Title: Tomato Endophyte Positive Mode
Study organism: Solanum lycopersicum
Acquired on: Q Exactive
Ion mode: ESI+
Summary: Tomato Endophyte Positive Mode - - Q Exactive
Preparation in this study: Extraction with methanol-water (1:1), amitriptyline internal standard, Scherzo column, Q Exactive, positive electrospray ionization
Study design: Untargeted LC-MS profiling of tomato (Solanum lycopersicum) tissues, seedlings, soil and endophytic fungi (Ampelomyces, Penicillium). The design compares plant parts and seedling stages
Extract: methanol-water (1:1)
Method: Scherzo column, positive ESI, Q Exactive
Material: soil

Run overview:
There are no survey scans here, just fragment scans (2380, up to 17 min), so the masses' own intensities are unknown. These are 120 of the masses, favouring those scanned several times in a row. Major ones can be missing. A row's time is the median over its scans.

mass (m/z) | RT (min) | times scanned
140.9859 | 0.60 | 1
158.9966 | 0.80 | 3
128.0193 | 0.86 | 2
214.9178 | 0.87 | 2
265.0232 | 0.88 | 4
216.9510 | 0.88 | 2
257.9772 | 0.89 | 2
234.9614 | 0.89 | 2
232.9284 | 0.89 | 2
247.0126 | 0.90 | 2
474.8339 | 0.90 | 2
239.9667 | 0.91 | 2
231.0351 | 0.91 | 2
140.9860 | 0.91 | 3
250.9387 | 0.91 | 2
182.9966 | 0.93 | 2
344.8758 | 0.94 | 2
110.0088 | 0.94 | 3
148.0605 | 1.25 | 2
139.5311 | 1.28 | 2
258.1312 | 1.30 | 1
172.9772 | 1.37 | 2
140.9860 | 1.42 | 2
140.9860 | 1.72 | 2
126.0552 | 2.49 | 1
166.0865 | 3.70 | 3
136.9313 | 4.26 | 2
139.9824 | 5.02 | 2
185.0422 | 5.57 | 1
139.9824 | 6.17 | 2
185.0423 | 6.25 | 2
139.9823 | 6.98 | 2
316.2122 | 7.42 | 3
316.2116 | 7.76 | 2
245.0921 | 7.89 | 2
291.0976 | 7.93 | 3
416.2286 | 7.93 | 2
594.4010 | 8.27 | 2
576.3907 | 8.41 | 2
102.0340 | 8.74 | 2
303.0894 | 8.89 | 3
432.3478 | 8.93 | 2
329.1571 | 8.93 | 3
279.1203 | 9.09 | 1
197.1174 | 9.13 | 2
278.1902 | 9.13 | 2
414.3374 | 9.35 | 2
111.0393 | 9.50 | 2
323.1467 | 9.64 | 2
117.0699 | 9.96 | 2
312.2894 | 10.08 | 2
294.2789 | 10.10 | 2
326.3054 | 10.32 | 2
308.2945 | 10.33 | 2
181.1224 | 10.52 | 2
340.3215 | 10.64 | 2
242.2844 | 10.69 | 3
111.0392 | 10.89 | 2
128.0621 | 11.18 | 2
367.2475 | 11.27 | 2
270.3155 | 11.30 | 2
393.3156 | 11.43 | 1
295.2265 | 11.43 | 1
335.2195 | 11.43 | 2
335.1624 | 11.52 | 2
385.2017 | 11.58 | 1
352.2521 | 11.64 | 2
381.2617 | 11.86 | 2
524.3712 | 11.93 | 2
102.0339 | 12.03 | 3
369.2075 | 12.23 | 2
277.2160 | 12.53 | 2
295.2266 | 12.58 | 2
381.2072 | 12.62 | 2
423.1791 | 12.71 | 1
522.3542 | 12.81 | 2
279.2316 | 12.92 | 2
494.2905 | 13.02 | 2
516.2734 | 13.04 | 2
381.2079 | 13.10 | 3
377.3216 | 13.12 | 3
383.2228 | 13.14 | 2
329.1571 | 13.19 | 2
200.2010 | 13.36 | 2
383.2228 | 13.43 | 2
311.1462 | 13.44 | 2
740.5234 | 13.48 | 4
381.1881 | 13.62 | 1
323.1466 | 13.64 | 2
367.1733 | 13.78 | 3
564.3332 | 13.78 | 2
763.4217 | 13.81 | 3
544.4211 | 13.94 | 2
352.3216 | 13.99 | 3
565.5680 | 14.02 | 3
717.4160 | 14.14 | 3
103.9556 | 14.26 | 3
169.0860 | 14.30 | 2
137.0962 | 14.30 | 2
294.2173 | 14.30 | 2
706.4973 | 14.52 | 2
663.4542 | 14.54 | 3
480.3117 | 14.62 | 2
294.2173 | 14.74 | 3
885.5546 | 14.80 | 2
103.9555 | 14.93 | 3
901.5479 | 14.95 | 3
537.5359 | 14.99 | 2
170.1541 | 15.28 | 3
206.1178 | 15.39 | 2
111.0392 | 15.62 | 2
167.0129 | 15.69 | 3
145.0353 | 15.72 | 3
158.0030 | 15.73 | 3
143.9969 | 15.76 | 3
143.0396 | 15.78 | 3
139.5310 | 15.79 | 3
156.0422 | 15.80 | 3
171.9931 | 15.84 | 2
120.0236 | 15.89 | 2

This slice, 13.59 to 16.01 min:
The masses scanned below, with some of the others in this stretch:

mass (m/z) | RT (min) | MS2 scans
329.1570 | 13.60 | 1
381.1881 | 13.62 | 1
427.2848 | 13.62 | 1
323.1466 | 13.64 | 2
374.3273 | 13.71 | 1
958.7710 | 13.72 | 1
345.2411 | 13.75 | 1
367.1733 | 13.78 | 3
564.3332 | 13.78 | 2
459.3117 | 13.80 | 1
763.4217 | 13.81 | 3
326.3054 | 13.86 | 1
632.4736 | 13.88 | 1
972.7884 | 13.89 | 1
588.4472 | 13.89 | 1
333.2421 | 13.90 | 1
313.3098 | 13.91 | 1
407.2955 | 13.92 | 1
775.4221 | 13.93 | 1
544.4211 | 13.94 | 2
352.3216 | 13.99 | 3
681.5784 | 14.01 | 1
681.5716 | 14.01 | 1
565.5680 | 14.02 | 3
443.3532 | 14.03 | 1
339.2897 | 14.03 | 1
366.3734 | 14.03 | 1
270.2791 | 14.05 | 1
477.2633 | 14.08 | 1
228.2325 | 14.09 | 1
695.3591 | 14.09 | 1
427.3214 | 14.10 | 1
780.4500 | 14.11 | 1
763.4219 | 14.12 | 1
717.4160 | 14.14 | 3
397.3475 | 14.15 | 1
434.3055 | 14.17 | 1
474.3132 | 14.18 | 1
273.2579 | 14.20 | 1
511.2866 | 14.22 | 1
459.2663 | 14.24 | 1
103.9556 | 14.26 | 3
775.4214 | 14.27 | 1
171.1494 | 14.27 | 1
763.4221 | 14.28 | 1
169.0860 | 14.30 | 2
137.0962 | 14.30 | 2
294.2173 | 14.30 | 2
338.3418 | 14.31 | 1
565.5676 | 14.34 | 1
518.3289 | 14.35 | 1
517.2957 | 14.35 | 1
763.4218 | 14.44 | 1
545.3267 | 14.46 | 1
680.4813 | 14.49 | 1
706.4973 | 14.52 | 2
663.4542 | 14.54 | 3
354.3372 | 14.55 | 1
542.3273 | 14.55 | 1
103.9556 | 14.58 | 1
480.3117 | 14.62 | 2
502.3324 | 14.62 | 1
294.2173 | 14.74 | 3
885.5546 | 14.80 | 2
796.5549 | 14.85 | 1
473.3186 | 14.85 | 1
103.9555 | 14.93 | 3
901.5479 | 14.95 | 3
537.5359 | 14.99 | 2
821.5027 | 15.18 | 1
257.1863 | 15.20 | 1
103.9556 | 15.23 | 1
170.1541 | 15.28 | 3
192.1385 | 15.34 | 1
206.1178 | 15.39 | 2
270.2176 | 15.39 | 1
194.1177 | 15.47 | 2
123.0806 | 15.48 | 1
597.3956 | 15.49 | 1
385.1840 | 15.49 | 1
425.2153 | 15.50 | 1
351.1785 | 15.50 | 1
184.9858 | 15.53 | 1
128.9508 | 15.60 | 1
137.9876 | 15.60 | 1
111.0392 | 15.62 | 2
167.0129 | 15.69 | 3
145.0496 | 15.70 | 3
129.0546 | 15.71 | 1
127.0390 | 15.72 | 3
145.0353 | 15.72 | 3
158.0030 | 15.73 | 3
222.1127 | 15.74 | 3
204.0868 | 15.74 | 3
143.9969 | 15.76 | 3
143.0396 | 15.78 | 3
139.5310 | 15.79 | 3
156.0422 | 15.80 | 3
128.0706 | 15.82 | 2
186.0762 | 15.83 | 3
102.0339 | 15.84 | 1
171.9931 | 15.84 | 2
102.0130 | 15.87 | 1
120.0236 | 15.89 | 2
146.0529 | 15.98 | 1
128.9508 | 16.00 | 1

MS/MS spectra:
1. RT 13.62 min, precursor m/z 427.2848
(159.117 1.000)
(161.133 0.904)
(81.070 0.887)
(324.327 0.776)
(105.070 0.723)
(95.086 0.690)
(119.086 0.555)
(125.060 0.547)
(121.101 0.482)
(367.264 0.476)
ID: Neutral losses: C2H4O2 to 367.264. Low-mass fragments fit 161.133 C12H17+, 159.117 C12H15+, 121.101 C9H13+, 119.086 C9H11+, 105.070 C8H9+, 95.086 C7H11+, 81.070 C6H9+.

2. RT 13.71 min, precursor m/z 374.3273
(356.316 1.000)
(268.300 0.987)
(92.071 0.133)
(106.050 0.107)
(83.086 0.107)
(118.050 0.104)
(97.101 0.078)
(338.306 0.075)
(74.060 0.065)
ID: Ion C21H44NO4+, likely [M+H]+ of C21H43NO4; structure open. Confidence 0.97.
Peaks: 356.316 = C21H42NO3+ loss of H2O; 338.306 = C21H40NO2+ loss of 2 H2O; 268.300 = C18H38N+; 118.050 = C4H8NO3+; 106.050 = C3H8NO3+; 97.101 = C7H13+; 92.071 = C3H10NO2+; 83.086 = C6H11+; 74.060 = C3H8NO+

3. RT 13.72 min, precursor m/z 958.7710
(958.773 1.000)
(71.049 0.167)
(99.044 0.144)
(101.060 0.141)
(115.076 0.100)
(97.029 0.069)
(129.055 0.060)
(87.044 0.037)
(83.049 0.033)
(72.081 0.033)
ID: Low-mass fragments fit 115.076 C6H11O2+, 87.044 C4H7O2+, 83.049 C5H7O+, 72.081 C4H10N+, 71.049 C4H7O+.

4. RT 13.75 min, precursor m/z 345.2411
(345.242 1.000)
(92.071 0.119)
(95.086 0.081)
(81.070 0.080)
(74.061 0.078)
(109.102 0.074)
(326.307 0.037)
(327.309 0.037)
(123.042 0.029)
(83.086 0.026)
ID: Ion C20H34NaO3+, likely [M+Na]+ of C20H34O3; structure open. This ion alone may not settle the call. Confidence 0.71.
Peaks: 345.242 = C20H34NaO3+ (precursor); 123.042 = C5H8NaO2+; 109.102 = C8H13+; 95.086 = C7H11+; 83.086 = C6H11+; 81.070 = C6H9+

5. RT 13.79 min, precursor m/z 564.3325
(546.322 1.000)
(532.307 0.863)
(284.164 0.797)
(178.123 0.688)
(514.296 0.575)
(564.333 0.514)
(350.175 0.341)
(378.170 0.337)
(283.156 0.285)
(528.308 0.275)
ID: Ion formula probably C34H46NO6+. Confidence 0.53.
Peaks: 564.333 = C34H46NO6+ (precursor); 546.322 = C34H44NO5+ loss of H2O; 532.307 = C33H42NO5+ loss of CH4O; 514.296 = C33H40NO4+; 378.170 = C23H24NO4+; 350.175 = C22H24NO3+; 284.164 = C18H22NO2+; 283.156 = C15H23O5+; 178.123 = C11H16NO+

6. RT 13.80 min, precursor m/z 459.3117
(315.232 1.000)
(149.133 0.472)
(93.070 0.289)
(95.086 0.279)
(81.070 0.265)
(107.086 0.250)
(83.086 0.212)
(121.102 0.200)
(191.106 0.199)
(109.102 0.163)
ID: Ion C28H43O5+, likely [M+H]+ of C28H42O5; structure open. Confidence 0.93. Likely class: Prenol lipids.
Peaks: 315.232 = C21H31O2+; 191.106 = C12H15O2+; 149.133 = C11H17+; 121.102 = C9H13+; 109.102 = C8H13+; 107.086 = C8H11+; 95.086 = C7H11+; 93.070 = C7H9+; 83.086 = C6H11+; 81.070 = C6H9+
Chance of each structure for C28H42O5 [M+H]+: 0.41 Chaxine B, CC(C)C(C)C=CC(C)C1CCC2C(=CC(=O)OC3(C)CCC(O)CC3=O)C(=O)CCC21C; 0.16 CC(C)C(C)C=CC(C)C1CCC2C(=CC(=O)OC3CCC(C)(O)C(=O)C3)C(=O)CCC21C; 0.43 other

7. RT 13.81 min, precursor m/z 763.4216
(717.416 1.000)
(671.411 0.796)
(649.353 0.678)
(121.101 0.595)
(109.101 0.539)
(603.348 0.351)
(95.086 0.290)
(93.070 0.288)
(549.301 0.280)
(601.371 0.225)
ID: Neutral losses: CH2O2 to 717.416, C6H10O5 to 601.371. Low-mass fragments fit 121.101 C9H13+, 109.101 C8H13+, 95.086 C7H11+, 93.070 C7H9+.

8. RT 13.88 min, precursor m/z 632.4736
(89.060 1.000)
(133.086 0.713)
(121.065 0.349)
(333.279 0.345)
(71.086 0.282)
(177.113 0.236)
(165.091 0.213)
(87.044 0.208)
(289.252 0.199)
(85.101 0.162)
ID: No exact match. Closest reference: Nonoxynol-9, CCCCCCCCCc1ccc(OCCOCCOCCOCCOCCOCCOCCOCCOCCO)cc1 ([M+NH4]+ 634.4525), shifted by -1.9793 (+CH2 -O). Formula C34H62O9, [M+NH4]+. Treat the relationship as a lead only.
Peaks: 333.279 = C22H37O2+; 289.252 = C20H33O+; 165.091 = C10H13O2+; 121.065 = C8H9O+; 87.044 = C4H7O2+; 85.101 = C6H13+; 71.086 = C5H11+

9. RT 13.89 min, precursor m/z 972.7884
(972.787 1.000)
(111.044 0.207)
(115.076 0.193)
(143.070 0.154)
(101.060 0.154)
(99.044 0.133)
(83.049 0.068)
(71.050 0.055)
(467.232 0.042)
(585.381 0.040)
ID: Low-mass fragments fit 111.044 C6H7O2+, 99.044 C5H7O2+, 71.050 C4H7O+.

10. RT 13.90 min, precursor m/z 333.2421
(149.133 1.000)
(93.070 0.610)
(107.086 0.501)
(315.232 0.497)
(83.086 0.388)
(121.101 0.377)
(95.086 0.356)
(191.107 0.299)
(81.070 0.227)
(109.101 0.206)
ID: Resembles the [M+H-H2O]+ spectrum of FA 18:3;O (m/z 277.2162); the precursor differs by +C3H4O. Ion formula C21H33O3+. The formula is firmer than the structure.
Peaks: 315.232 = C21H31O2+ loss of H2O; 149.133 = C11H17+; 121.101 = C9H13+; 109.101 = C8H13+; 107.086 = C8H11+; 95.086 = C7H11+; 93.070 = C7H9+; 83.086 = C6H11+; 81.070 = C6H9+

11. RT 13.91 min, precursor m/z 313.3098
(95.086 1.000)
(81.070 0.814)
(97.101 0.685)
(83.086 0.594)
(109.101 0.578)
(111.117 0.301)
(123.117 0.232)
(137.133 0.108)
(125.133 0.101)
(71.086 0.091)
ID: Ion C20H41O2+, likely [M+H]+ of C20H40O2; structure open. Confidence 0.82.
Peaks: 137.133 = C10H17+; 125.133 = C9H17+; 123.117 = C9H15+; 111.117 = C8H15+; 109.101 = C8H13+; 97.101 = C7H13+; 95.086 = C7H11+; 83.086 = C6H11+; 81.070 = C6H9+; 71.086 = C5H11+

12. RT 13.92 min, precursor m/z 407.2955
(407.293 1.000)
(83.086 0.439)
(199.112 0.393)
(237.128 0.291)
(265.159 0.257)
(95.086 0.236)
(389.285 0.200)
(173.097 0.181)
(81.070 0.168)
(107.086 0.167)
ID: Ion formula C28H39O2+; adduct and structure open. Confidence 0.97.
Peaks: 407.293 = C28H39O2+ (precursor); 389.285 = C28H37O+ loss of H2O; 265.159 = C19H21O+; 237.128 = C17H17O+; 199.112 = C14H15O+; 173.097 = C12H13O+; 107.086 = C8H11+; 95.086 = C7H11+; 83.086 = C6H11+; 81.070 = C6H9+

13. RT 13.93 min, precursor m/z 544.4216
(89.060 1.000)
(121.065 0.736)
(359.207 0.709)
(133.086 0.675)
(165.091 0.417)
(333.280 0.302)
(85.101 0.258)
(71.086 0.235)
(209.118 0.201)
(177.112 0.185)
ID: Ion C30H58NO7+, likely [M+NH4]+ of C30H54O7; structure open. Confidence 0.97. Likely class: Benzene and substituted derivatives.
Peaks: 359.207 = C18H31O7+; 209.118 = C12H17O3+; 165.091 = C10H13O2+; 121.065 = C8H9O+; 85.101 = C6H13+; 71.086 = C5H11+

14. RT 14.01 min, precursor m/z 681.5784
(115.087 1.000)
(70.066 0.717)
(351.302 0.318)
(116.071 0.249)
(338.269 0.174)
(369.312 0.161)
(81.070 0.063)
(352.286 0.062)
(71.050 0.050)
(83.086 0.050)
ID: Tentatively CCCCCCCCCCCCCC(CC(=O)NC(CCCN)C(=O)O)OC(=O)CC(O)CCCCCCCC1CC1CCCCCC or a related isomer (C40H76N2O6, [M+H]+). Confidence 0.52. Likely class: Carboxylic acids and derivatives.
Peaks: 369.312 = C21H41N2O3+; 352.286 = C21H38NO3+; 351.302 = C21H39N2O2+; 338.269 = C20H36NO3+; 116.071 = C5H10NO2+; 115.087 = C5H11N2O+; 83.086 = C6H11+; 81.070 = C6H9+; 71.050 = C4H7O+; 70.066 = C4H8N+

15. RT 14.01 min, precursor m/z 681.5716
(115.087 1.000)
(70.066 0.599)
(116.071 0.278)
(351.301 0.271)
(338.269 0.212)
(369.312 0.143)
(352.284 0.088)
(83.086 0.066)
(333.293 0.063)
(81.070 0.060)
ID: Low-mass fragments fit 116.071 C5H10NO2+, 115.087 C5H11N2O+, 83.086 C6H11+, 81.070 C6H9+, 70.066 C4H8N+. Commonly read as 70.066 (proline immonium), though other structures fit.

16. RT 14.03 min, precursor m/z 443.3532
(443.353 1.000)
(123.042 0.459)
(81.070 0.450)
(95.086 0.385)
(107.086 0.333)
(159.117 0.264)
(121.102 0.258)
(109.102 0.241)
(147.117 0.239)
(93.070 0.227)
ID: Ion formula C29H47O3+; adduct and structure open. Confidence 1.00.
Peaks: 443.353 = C29H47O3+ (precursor); 159.117 = C12H15+; 147.117 = C11H15+; 121.102 = C9H13+; 109.102 = C8H13+; 107.086 = C8H11+; 95.086 = C7H11+; 93.070 = C7H9+; 81.070 = C6H9+

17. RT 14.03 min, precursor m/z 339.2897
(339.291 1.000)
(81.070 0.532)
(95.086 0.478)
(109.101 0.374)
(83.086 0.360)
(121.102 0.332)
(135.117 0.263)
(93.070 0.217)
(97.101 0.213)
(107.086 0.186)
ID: Ion formula C21H39O3+; adduct and structure open. Confidence 1.00. Likely class: Glycerolipids.
Peaks: 339.291 = C21H39O3+ (precursor); 135.117 = C10H15+; 121.102 = C9H13+; 109.101 = C8H13+; 107.086 = C8H11+; 97.101 = C7H13+; 95.086 = C7H11+; 93.070 = C7H9+; 83.086 = C6H11+; 81.070 = C6H9+

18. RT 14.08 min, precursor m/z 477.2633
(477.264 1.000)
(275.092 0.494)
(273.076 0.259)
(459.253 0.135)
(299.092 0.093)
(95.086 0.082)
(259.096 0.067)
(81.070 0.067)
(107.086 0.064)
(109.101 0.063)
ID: Level 4: C30H37O5+.
Peaks: 477.264 = C30H37O5+ (precursor); 459.253 = C30H35O4+ loss of H2O; 299.092 = C17H15O5+; 275.092 = C15H15O5+; 273.076 = C15H13O5+; 259.096 = C15H15O4+; 109.101 = C8H13+; 107.086 = C8H11+; 95.086 = C7H11+; 81.070 = C6H9+

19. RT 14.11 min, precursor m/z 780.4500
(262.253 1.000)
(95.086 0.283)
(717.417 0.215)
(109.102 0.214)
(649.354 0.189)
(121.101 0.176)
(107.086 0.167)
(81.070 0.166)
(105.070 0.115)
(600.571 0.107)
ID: Low-mass fragments fit 121.101 C9H13+, 109.102 C8H13+, 107.086 C8H11+, 105.070 C8H9+, 95.086 C7H11+, 81.070 C6H9+.

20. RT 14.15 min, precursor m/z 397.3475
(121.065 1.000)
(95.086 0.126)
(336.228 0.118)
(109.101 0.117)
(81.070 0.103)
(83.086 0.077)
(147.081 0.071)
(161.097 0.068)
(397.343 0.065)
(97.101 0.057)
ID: Ion C28H45O+, likely [M+H]+ of C28H44O; structure open. Confidence 0.73.
Peaks: 397.343 = C28H45O+ (precursor); 161.097 = C11H13O+; 147.081 = C10H11O+; 121.065 = C8H9O+; 109.101 = C8H13+; 97.101 = C7H13+; 95.086 = C7H11+; 83.086 = C6H11+; 81.070 = C6H9+
Chance of each structure for C28H44O [M+H]+: 0.10 CC(C)C(C)CCC(C)C1CCC2C3CCC4=CC(=O)C=CC4(C)C3CCC12C (in silico); 0.06 CCC(CCC(C)C1CCC2C1CCC1C2CCC2=CC(=O)C=CC21C)C(C)C; 0.84 other

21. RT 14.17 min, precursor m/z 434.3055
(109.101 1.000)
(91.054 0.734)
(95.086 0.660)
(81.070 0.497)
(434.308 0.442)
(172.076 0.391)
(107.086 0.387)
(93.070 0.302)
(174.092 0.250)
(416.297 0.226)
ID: Ion formula probably C29H40NO2+. Confidence 0.77.
Peaks: 434.308 = C29H40NO2+ (precursor); 416.297 = C29H38NO+ loss of H2O; 174.092 = C11H12NO+; 172.076 = C11H10NO+; 109.101 = C8H13+; 107.086 = C8H11+; 95.086 = C7H11+; 93.070 = C7H9+; 91.054 = C7H7+; 81.070 = C6H9+

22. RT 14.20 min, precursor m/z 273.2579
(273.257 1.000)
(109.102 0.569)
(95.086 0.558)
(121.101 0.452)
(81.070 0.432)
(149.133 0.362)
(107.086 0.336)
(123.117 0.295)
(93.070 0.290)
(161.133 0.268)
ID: Ion formula C20H33+; adduct and structure open. Confidence 1.00.
Peaks: 273.257 = C20H33+ (precursor); 161.133 = C12H17+; 149.133 = C11H17+; 123.117 = C9H15+; 121.101 = C9H13+; 109.102 = C8H13+; 107.086 = C8H11+; 95.086 = C7H11+; 93.070 = C7H9+; 81.070 = C6H9+

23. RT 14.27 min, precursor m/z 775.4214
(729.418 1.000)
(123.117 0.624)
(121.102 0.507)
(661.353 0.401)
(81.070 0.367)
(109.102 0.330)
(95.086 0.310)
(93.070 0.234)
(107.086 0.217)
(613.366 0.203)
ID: Neutral losses: CH2O2 to 729.418, C6H10O5 to 613.366. Low-mass fragments fit 123.117 C9H15+, 121.102 C9H13+, 109.102 C8H13+, 107.086 C8H11+, 95.086 C7H11+, 93.070 C7H9+, 81.070 C6H9+.

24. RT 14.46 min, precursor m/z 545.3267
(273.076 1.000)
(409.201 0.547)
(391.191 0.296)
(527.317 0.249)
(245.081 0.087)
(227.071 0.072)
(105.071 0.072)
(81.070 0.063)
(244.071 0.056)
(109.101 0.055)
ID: Neutral losses: H2O to 527.317. Tentative formulas, best first: C35H45O5+ 0.86. Assuming C35H45O5+: fragments: 527.317 C35H43O4+, 409.201 C25H29O5+, 391.191 C25H27O4+, 273.076 C15H13O5+, 245.081 C14H13O4+, 227.071 C14H11O3+, 109.101 C8H13+, 105.071 C8H9+, 81.070 C6H9+.

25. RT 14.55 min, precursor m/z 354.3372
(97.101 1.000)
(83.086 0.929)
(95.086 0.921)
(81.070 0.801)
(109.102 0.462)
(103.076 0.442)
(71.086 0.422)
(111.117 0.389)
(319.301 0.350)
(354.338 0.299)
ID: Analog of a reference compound (NCCCCCCCCCCCCCCCC(=O)C1CCCCC1); mass difference +15.9949, +O. Ion C22H44NO2+, neutral C22H43NO2. The scaffold is a hypothesis.
Peaks: 354.338 = C22H44NO2+ (precursor); 319.301 = C22H39O+ loss of H2O + NH3; 111.117 = C8H15+; 109.102 = C8H13+; 97.101 = C7H13+; 95.086 = C7H11+; 83.086 = C6H11+; 81.070 = C6H9+

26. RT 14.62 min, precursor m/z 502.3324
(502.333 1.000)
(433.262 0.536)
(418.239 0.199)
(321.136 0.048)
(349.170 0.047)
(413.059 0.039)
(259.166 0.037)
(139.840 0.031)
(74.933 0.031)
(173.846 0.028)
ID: Tentative formulas, best first: C33H44NO3+ 0.30.

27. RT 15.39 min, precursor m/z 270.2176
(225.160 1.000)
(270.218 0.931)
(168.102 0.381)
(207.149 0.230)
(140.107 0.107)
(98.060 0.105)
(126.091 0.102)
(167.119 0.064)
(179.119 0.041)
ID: Ion C14H28N3O2+, likely [M+H]+ of C14H27N3O2; structure open. Confidence 0.90.
Peaks: 270.218 = C14H28N3O2+ (precursor); 225.160 = C12H21N2O2+ loss of C2H7N; 207.149 = C12H19N2O+; 168.102 = C9H14NO2+; 167.119 = C9H15N2O+; 140.107 = C8H14NO+; 126.091 = C7H12NO+; 98.060 = C5H8NO+

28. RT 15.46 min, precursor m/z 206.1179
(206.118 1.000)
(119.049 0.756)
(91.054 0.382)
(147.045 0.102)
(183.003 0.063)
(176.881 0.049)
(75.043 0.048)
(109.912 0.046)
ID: Ion formula C12H16NO2+; adduct and structure open. Confidence 0.99.
Peaks: 206.118 = C12H16NO2+ (precursor); 147.045 = C9H7O2+ loss of C3H9N; 119.049 = C8H7O+ loss of C4H9NO; 91.054 = C7H7+

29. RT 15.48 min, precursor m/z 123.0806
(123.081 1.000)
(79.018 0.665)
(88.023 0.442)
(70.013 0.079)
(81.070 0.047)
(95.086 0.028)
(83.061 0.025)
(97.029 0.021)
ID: Ion C8H11O+, likely [M+H]+ of C8H10O; structure open. Confidence 0.96.
Peaks: 123.081 = C8H11O+ (precursor); 95.086 = C7H11+ loss of CO; 81.070 = C6H9+ loss of C2H2O; 79.018 = C5H3O+ loss of C3H8

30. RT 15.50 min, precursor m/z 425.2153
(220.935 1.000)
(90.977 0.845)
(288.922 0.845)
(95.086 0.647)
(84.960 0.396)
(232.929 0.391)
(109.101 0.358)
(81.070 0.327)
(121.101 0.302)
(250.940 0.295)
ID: Low-mass fragments fit 121.101 C9H13+, 109.101 C8H13+, 95.086 C7H11+, 81.070 C6H9+.

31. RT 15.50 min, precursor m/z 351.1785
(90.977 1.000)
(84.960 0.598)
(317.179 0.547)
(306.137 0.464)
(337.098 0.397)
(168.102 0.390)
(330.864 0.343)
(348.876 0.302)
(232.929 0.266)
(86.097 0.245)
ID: Low-mass fragments fit 86.097 C5H12N+. Commonly read as 86.097 (leucine or isoleucine immonium), though other structures fit.

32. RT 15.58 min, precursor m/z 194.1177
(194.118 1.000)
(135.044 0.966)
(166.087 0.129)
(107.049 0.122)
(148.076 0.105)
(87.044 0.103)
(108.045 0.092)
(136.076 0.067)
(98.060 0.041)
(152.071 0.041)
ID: Ion formula C11H16NO2+; adduct and structure open. Confidence 1.00.
Peaks: 194.118 = C11H16NO2+ (precursor); 166.087 = C9H12NO2+ loss of C2H4; 152.071 = C8H10NO2+ loss of C3H6; 148.076 = C9H10NO+ loss of C2H6O; 136.076 = C8H10NO+ loss of C3H6O; 135.044 = C8H7O2+ loss of C3H9N; 108.045 = C6H6NO+ loss of C5H10O; 107.049 = C7H7O+ loss of C4H9NO; 98.060 = C5H8NO+ loss of C6H8O; 87.044 = C4H7O2+
Chance of each structure: 0.14 isoproterenol, CC(C)NCC(O)c1ccc(O)c(O)c1 as [M+H-H2O]+; 0.06 2-phenyl-2-(propan-2-ylamino)acetic acid, CC(C)NC(C(=O)O)c1ccccc1 as [M+H]+; 0.05 (4-carboxyphenyl)methyl-trimethylazanium, C[N+](C)(C)Cc1ccc(C(=O)O)cc1 as [M]+; 0.04 2-phenyl-2-(propylamino)acetic acid, CCCNC(C(=O)O)c1ccccc1 as [M+H]+; 0.71 other

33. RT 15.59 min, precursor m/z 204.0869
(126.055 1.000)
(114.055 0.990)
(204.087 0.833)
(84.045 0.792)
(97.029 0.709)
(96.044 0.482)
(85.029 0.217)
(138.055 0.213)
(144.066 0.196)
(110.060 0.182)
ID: Ion formula C8H14NO5+; adduct and structure open. Confidence 1.00.
Peaks: 204.087 = C8H14NO5+ (precursor); 144.066 = C6H10NO3+ loss of C2H4O2; 138.055 = C7H8NO2+; 126.055 = C6H8NO2+ loss of C2H6O3; 114.055 = C5H8NO2+ loss of C3H6O3; 110.060 = C6H8NO+ loss of C2H6O4; 97.029 = C5H5O2+; 96.044 = C5H6NO+; 85.029 = C4H5O2+; 84.045 = C4H6NO+

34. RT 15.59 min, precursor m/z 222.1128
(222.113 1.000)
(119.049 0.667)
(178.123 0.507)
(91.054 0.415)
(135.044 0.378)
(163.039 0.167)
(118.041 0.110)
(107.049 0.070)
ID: Ion formula C12H16NO3+; adduct and structure open. Confidence 1.00.
Peaks: 222.113 = C12H16NO3+ (precursor); 178.123 = C11H16NO+ loss of CO2; 163.039 = C9H7O3+ loss of C3H9N; 135.044 = C8H7O2+ loss of C4H9NO; 119.049 = C8H7O+; 118.041 = C8H6O+•; 107.049 = C7H7O+; 91.054 = C7H7+

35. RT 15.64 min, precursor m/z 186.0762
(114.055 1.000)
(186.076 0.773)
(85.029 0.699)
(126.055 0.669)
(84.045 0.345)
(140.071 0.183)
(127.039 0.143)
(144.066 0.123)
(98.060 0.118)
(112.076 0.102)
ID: Ion formula C8H12NO4+; adduct and structure open. Confidence 1.00.
Peaks: 186.076 = C8H12NO4+ (precursor); 144.066 = C6H10NO3+ loss of C2H2O; 140.071 = C7H10NO2+ loss of CH2O2; 127.039 = C6H7O3+ loss of C2H5NO; 126.055 = C6H8NO2+ loss of C2H4O2; 114.055 = C5H8NO2+ loss of C3H4O2; 112.076 = C6H10NO+ loss of C2H2O3; 98.060 = C5H8NO+ loss of C3H4O3; 85.029 = C4H5O2+; 84.045 = C4H6NO+

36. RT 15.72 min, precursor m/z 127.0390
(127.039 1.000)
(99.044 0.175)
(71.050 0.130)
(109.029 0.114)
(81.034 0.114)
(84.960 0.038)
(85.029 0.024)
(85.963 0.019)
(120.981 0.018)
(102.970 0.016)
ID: Ion formula C6H7O3+; adduct and structure open. Confidence 1.00.
Peaks: 127.039 = C6H7O3+ (precursor); 109.029 = C6H5O2+ loss of H2O; 99.044 = C5H7O2+ loss of CO; 85.029 = C4H5O2+ loss of C2H2O; 81.034 = C5H5O+ loss of CH2O2; 71.050 = C4H7O+ loss of C2O2

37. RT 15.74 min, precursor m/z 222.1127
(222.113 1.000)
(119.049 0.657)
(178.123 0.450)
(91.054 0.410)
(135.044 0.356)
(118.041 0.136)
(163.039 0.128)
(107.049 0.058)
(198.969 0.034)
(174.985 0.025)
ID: Ion formula C12H16NO3+; adduct and structure open. Confidence 1.00.
Peaks: 222.113 = C12H16NO3+ (precursor); 178.123 = C11H16NO+ loss of CO2; 163.039 = C9H7O3+ loss of C3H9N; 135.044 = C8H7O2+ loss of C4H9NO; 119.049 = C8H7O+; 118.041 = C8H6O+•; 107.049 = C7H7O+; 91.054 = C7H7+

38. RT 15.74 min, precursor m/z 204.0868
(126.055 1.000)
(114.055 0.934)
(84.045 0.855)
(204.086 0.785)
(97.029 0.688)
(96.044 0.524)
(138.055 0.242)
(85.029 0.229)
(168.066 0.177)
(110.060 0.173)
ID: Ion formula C8H14NO5+; adduct and structure open. Confidence 1.00. Likely class: Organooxygen compounds.
Peaks: 204.086 = C8H14NO5+ (precursor); 168.066 = C8H10NO3+ loss of 2 H2O; 138.055 = C7H8NO2+; 126.055 = C6H8NO2+ loss of C2H6O3; 114.055 = C5H8NO2+ loss of C3H6O3; 110.060 = C6H8NO+ loss of C2H6O4; 97.029 = C5H5O2+; 96.044 = C5H6NO+; 85.029 = C4H5O2+; 84.045 = C4H6NO+

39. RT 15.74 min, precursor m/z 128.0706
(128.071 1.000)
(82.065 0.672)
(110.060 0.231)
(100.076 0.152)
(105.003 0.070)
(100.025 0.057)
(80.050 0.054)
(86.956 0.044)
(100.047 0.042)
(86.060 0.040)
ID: Ion formula C6H10NO2+; adduct and structure open. Confidence 0.97.
Peaks: 128.071 = C6H10NO2+ (precursor); 110.060 = C6H8NO+ loss of H2O; 100.076 = C5H10NO+ loss of CO; 86.060 = C4H8NO+ loss of C2H2O; 82.065 = C5H8N+ loss of CH2O2; 80.050 = C5H6N+ loss of CH4O2

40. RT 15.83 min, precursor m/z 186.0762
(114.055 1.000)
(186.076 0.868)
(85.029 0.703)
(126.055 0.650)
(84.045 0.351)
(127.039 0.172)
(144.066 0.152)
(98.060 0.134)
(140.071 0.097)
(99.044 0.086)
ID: Ion formula C8H12NO4+; adduct and structure open. Confidence 1.00.
Peaks: 186.076 = C8H12NO4+ (precursor); 144.066 = C6H10NO3+ loss of C2H2O; 140.071 = C7H10NO2+ loss of CH2O2; 127.039 = C6H7O3+ loss of C2H5NO; 126.055 = C6H8NO2+ loss of C2H4O2; 114.055 = C5H8NO2+ loss of C3H4O2; 99.044 = C5H7O2+ loss of C3H5NO2; 98.060 = C5H8NO+ loss of C3H4O3; 85.029 = C4H5O2+; 84.045 = C4H6NO+

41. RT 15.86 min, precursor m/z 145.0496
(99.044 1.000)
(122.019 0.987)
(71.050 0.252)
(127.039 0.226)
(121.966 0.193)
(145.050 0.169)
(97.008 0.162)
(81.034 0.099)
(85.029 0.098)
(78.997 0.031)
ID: Ion formula C6H9O4+; adduct and structure open. Confidence 1.00.
Peaks: 145.050 = C6H9O4+ (precursor); 127.039 = C6H7O3+ loss of H2O; 99.044 = C5H7O2+ loss of CH2O2; 85.029 = C4H5O2+ loss of C2H4O2; 81.034 = C5H5O+ loss of CH2O2 + H2O; 71.050 = C4H7O+ loss of C2H2O3

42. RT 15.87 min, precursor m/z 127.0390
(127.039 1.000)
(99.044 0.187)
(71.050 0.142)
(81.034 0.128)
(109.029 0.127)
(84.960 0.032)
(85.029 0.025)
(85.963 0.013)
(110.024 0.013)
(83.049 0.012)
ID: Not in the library, but it fragments like patulin (O=C1C=C2C(=CCOC2O)O1) offset by -27.9949 = -CO. Ion C6H7O3+, neutral C6H6O3. The scaffold is a hypothesis.
Peaks: 127.039 = C6H7O3+ (precursor); 109.029 = C6H5O2+ loss of H2O; 99.044 = C5H7O2+ loss of CO; 85.029 = C4H5O2+ loss of C2H2O; 83.049 = C5H7O+ loss of CO2; 81.034 = C5H5O+ loss of CH2O2; 71.050 = C4H7O+ loss of C2O2

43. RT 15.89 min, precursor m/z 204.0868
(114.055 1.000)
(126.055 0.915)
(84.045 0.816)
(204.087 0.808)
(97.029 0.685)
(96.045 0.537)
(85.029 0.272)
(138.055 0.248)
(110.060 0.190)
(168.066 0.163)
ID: Ion formula C8H14NO5+; adduct and structure open. Confidence 1.00. Likely class: Organooxygen compounds.
Peaks: 204.087 = C8H14NO5+ (precursor); 168.066 = C8H10NO3+ loss of 2 H2O; 138.055 = C7H8NO2+; 126.055 = C6H8NO2+ loss of C2H6O3; 114.055 = C5H8NO2+ loss of C3H6O3; 110.060 = C6H8NO+ loss of C2H6O4; 97.029 = C5H5O2+; 96.045 = C5H6NO+; 85.029 = C4H5O2+; 84.045 = C4H6NO+

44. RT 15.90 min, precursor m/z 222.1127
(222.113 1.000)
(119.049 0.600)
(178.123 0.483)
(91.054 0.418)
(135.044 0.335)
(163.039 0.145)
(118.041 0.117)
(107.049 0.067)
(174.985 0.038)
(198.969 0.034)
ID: Ion formula C12H16NO3+; adduct and structure open. Confidence 1.00.
Peaks: 222.113 = C12H16NO3+ (precursor); 178.123 = C11H16NO+ loss of CO2; 163.039 = C9H7O3+ loss of C3H9N; 135.044 = C8H7O2+ loss of C4H9NO; 119.049 = C8H7O+; 118.041 = C8H6O+•; 107.049 = C7H7O+; 91.054 = C7H7+

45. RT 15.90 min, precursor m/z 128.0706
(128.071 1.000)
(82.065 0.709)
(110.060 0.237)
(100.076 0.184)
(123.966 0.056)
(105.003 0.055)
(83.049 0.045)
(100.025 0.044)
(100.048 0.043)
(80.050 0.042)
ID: Ion formula C6H10NO2+; adduct and structure open. Confidence 0.97.
Peaks: 128.071 = C6H10NO2+ (precursor); 110.060 = C6H8NO+ loss of H2O; 100.076 = C5H10NO+ loss of CO; 83.049 = C5H7O+ loss of CH3NO; 82.065 = C5H8N+ loss of CH2O2; 80.050 = C5H6N+ loss of CH4O2

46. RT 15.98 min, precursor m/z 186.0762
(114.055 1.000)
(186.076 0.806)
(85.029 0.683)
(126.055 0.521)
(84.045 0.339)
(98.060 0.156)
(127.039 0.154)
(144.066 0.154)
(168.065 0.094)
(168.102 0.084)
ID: Ion formula C8H12NO4+; adduct and structure open. Confidence 1.00.
Peaks: 186.076 = C8H12NO4+ (precursor); 168.065 = C8H10NO3+ loss of H2O; 144.066 = C6H10NO3+ loss of C2H2O; 127.039 = C6H7O3+ loss of C2H5NO; 126.055 = C6H8NO2+ loss of C2H4O2; 114.055 = C5H8NO2+ loss of C3H4O2; 98.060 = C5H8NO+ loss of C3H4O3; 85.029 = C4H5O2+; 84.045 = C4H6NO+

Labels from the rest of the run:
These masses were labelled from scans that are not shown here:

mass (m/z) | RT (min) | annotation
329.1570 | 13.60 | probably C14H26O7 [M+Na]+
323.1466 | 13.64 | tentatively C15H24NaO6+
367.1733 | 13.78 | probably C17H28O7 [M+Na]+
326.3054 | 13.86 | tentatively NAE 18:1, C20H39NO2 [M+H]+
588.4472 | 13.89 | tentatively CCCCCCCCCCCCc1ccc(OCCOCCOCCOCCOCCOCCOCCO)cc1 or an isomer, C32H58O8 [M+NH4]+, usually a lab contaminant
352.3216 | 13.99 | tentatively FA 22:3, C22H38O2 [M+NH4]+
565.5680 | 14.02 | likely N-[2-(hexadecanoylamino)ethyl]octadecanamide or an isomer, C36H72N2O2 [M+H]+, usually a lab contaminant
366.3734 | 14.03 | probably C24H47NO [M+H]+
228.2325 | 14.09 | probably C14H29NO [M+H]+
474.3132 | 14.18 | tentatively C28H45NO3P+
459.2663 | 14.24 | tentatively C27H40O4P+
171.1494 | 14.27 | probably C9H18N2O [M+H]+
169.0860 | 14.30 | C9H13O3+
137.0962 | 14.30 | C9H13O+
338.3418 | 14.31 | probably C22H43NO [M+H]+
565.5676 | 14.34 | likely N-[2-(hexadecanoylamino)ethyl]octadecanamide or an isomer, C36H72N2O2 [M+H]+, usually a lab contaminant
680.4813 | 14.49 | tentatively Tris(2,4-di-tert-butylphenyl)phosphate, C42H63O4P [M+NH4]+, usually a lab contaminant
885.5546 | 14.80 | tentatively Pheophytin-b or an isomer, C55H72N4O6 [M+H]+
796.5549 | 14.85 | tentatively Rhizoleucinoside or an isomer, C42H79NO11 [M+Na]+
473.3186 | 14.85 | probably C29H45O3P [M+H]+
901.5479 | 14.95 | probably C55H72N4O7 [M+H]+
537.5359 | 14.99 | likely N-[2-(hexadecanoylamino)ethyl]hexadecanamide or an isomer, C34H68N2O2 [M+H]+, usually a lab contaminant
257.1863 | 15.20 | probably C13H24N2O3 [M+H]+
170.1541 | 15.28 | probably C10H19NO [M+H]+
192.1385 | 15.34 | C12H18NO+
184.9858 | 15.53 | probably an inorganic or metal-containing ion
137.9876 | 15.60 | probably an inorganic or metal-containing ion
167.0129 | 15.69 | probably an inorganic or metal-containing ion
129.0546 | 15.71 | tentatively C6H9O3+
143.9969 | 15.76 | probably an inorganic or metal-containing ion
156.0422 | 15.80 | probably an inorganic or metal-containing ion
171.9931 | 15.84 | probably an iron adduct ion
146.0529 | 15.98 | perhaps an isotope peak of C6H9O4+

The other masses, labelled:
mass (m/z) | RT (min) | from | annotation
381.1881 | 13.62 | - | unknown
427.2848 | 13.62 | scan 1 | unknown
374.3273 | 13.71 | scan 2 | probably C21H43NO4 [M+H]+
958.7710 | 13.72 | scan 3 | unknown
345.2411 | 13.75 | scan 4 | probably C20H34O3 [M+Na]+
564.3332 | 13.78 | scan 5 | tentatively C34H46NO6+
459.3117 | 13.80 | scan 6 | probably C28H42O5 [M+H]+
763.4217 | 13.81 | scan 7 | unknown
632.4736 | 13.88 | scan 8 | probably C34H62O9 [M+NH4]+
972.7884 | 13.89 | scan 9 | unknown
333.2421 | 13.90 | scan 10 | C21H33O3+
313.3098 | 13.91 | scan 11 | probably C20H40O2 [M+H]+
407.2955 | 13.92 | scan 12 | C28H39O2+
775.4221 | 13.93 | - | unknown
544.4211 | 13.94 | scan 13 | probably C30H54O7 [M+NH4]+
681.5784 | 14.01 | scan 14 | tentatively CCCCCCCCCCCCCC(CC(=O)NC(CCCN)C(=O)O)OC(=O)CC(O)CCCCCCCC1CC1CCCCCC or an isomer, C40H76N2O6 [M+H]+
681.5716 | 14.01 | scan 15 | unknown
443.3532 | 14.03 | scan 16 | C29H47O3+
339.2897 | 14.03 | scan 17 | C21H39O3+
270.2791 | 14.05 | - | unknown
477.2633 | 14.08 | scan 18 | C30H37O5+
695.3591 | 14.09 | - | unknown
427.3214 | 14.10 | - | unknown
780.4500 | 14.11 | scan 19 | unknown
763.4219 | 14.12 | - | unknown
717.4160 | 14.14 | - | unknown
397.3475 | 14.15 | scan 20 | probably C28H44O [M+H]+
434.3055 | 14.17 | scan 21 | tentatively C29H40NO2+
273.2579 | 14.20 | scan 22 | C20H33+
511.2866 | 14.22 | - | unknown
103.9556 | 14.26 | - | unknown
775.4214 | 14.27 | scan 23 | unknown
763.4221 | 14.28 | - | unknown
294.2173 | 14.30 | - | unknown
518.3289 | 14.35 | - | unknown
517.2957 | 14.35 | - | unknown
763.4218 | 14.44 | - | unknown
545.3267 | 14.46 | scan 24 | unknown
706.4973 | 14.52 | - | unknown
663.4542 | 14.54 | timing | probably [M+H]+ of the molecule that gives 680.4813 (tentatively Tris(2,4-di-tert-butylphenyl)phosphate), usually a lab contaminant
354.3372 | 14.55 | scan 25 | C22H44NO2+
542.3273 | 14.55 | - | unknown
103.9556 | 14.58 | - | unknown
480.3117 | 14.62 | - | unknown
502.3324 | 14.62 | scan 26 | unknown
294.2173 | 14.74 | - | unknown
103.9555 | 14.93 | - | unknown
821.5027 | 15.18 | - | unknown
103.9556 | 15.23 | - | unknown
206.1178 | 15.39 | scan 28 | C12H16NO2+
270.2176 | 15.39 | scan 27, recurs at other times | probably C14H27N3O2 [M+H]+ (perhaps background, or a peak's tail)
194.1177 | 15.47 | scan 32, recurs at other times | C11H16NO2+ (perhaps background, or a peak's tail)
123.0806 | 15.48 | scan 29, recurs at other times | probably C8H10O [M+H]+ (perhaps background, or a peak's tail)
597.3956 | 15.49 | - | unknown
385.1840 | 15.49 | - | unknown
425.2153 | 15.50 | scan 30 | unknown
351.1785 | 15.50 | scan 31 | unknown
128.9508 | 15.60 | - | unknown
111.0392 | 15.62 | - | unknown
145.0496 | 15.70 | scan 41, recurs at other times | C6H9O4+ (perhaps background, or a peak's tail)
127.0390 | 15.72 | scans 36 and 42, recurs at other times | C6H7O3+ (perhaps background, or a peak's tail)
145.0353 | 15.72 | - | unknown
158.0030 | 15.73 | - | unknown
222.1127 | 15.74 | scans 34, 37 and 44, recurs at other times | C12H16NO3+ (perhaps background, or a peak's tail)
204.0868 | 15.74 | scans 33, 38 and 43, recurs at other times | C8H14NO5+ (perhaps background, or a peak's tail)
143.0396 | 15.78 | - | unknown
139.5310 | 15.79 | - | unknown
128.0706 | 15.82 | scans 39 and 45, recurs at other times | C6H10NO2+ (perhaps background, or a peak's tail)
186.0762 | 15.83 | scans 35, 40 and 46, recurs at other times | C8H12NO4+ (perhaps background, or a peak's tail)
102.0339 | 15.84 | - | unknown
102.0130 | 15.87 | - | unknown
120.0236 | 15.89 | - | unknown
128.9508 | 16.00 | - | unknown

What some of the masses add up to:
- At 14.49 min, 2 masses probably come from one molecule, tentatively Tris(2,4-di-tert-butylphenyl)phosphate (C42H63O4P), usually a lab contaminant: 680.4813 [M+NH4]+ and 663.4542 [M+H]+.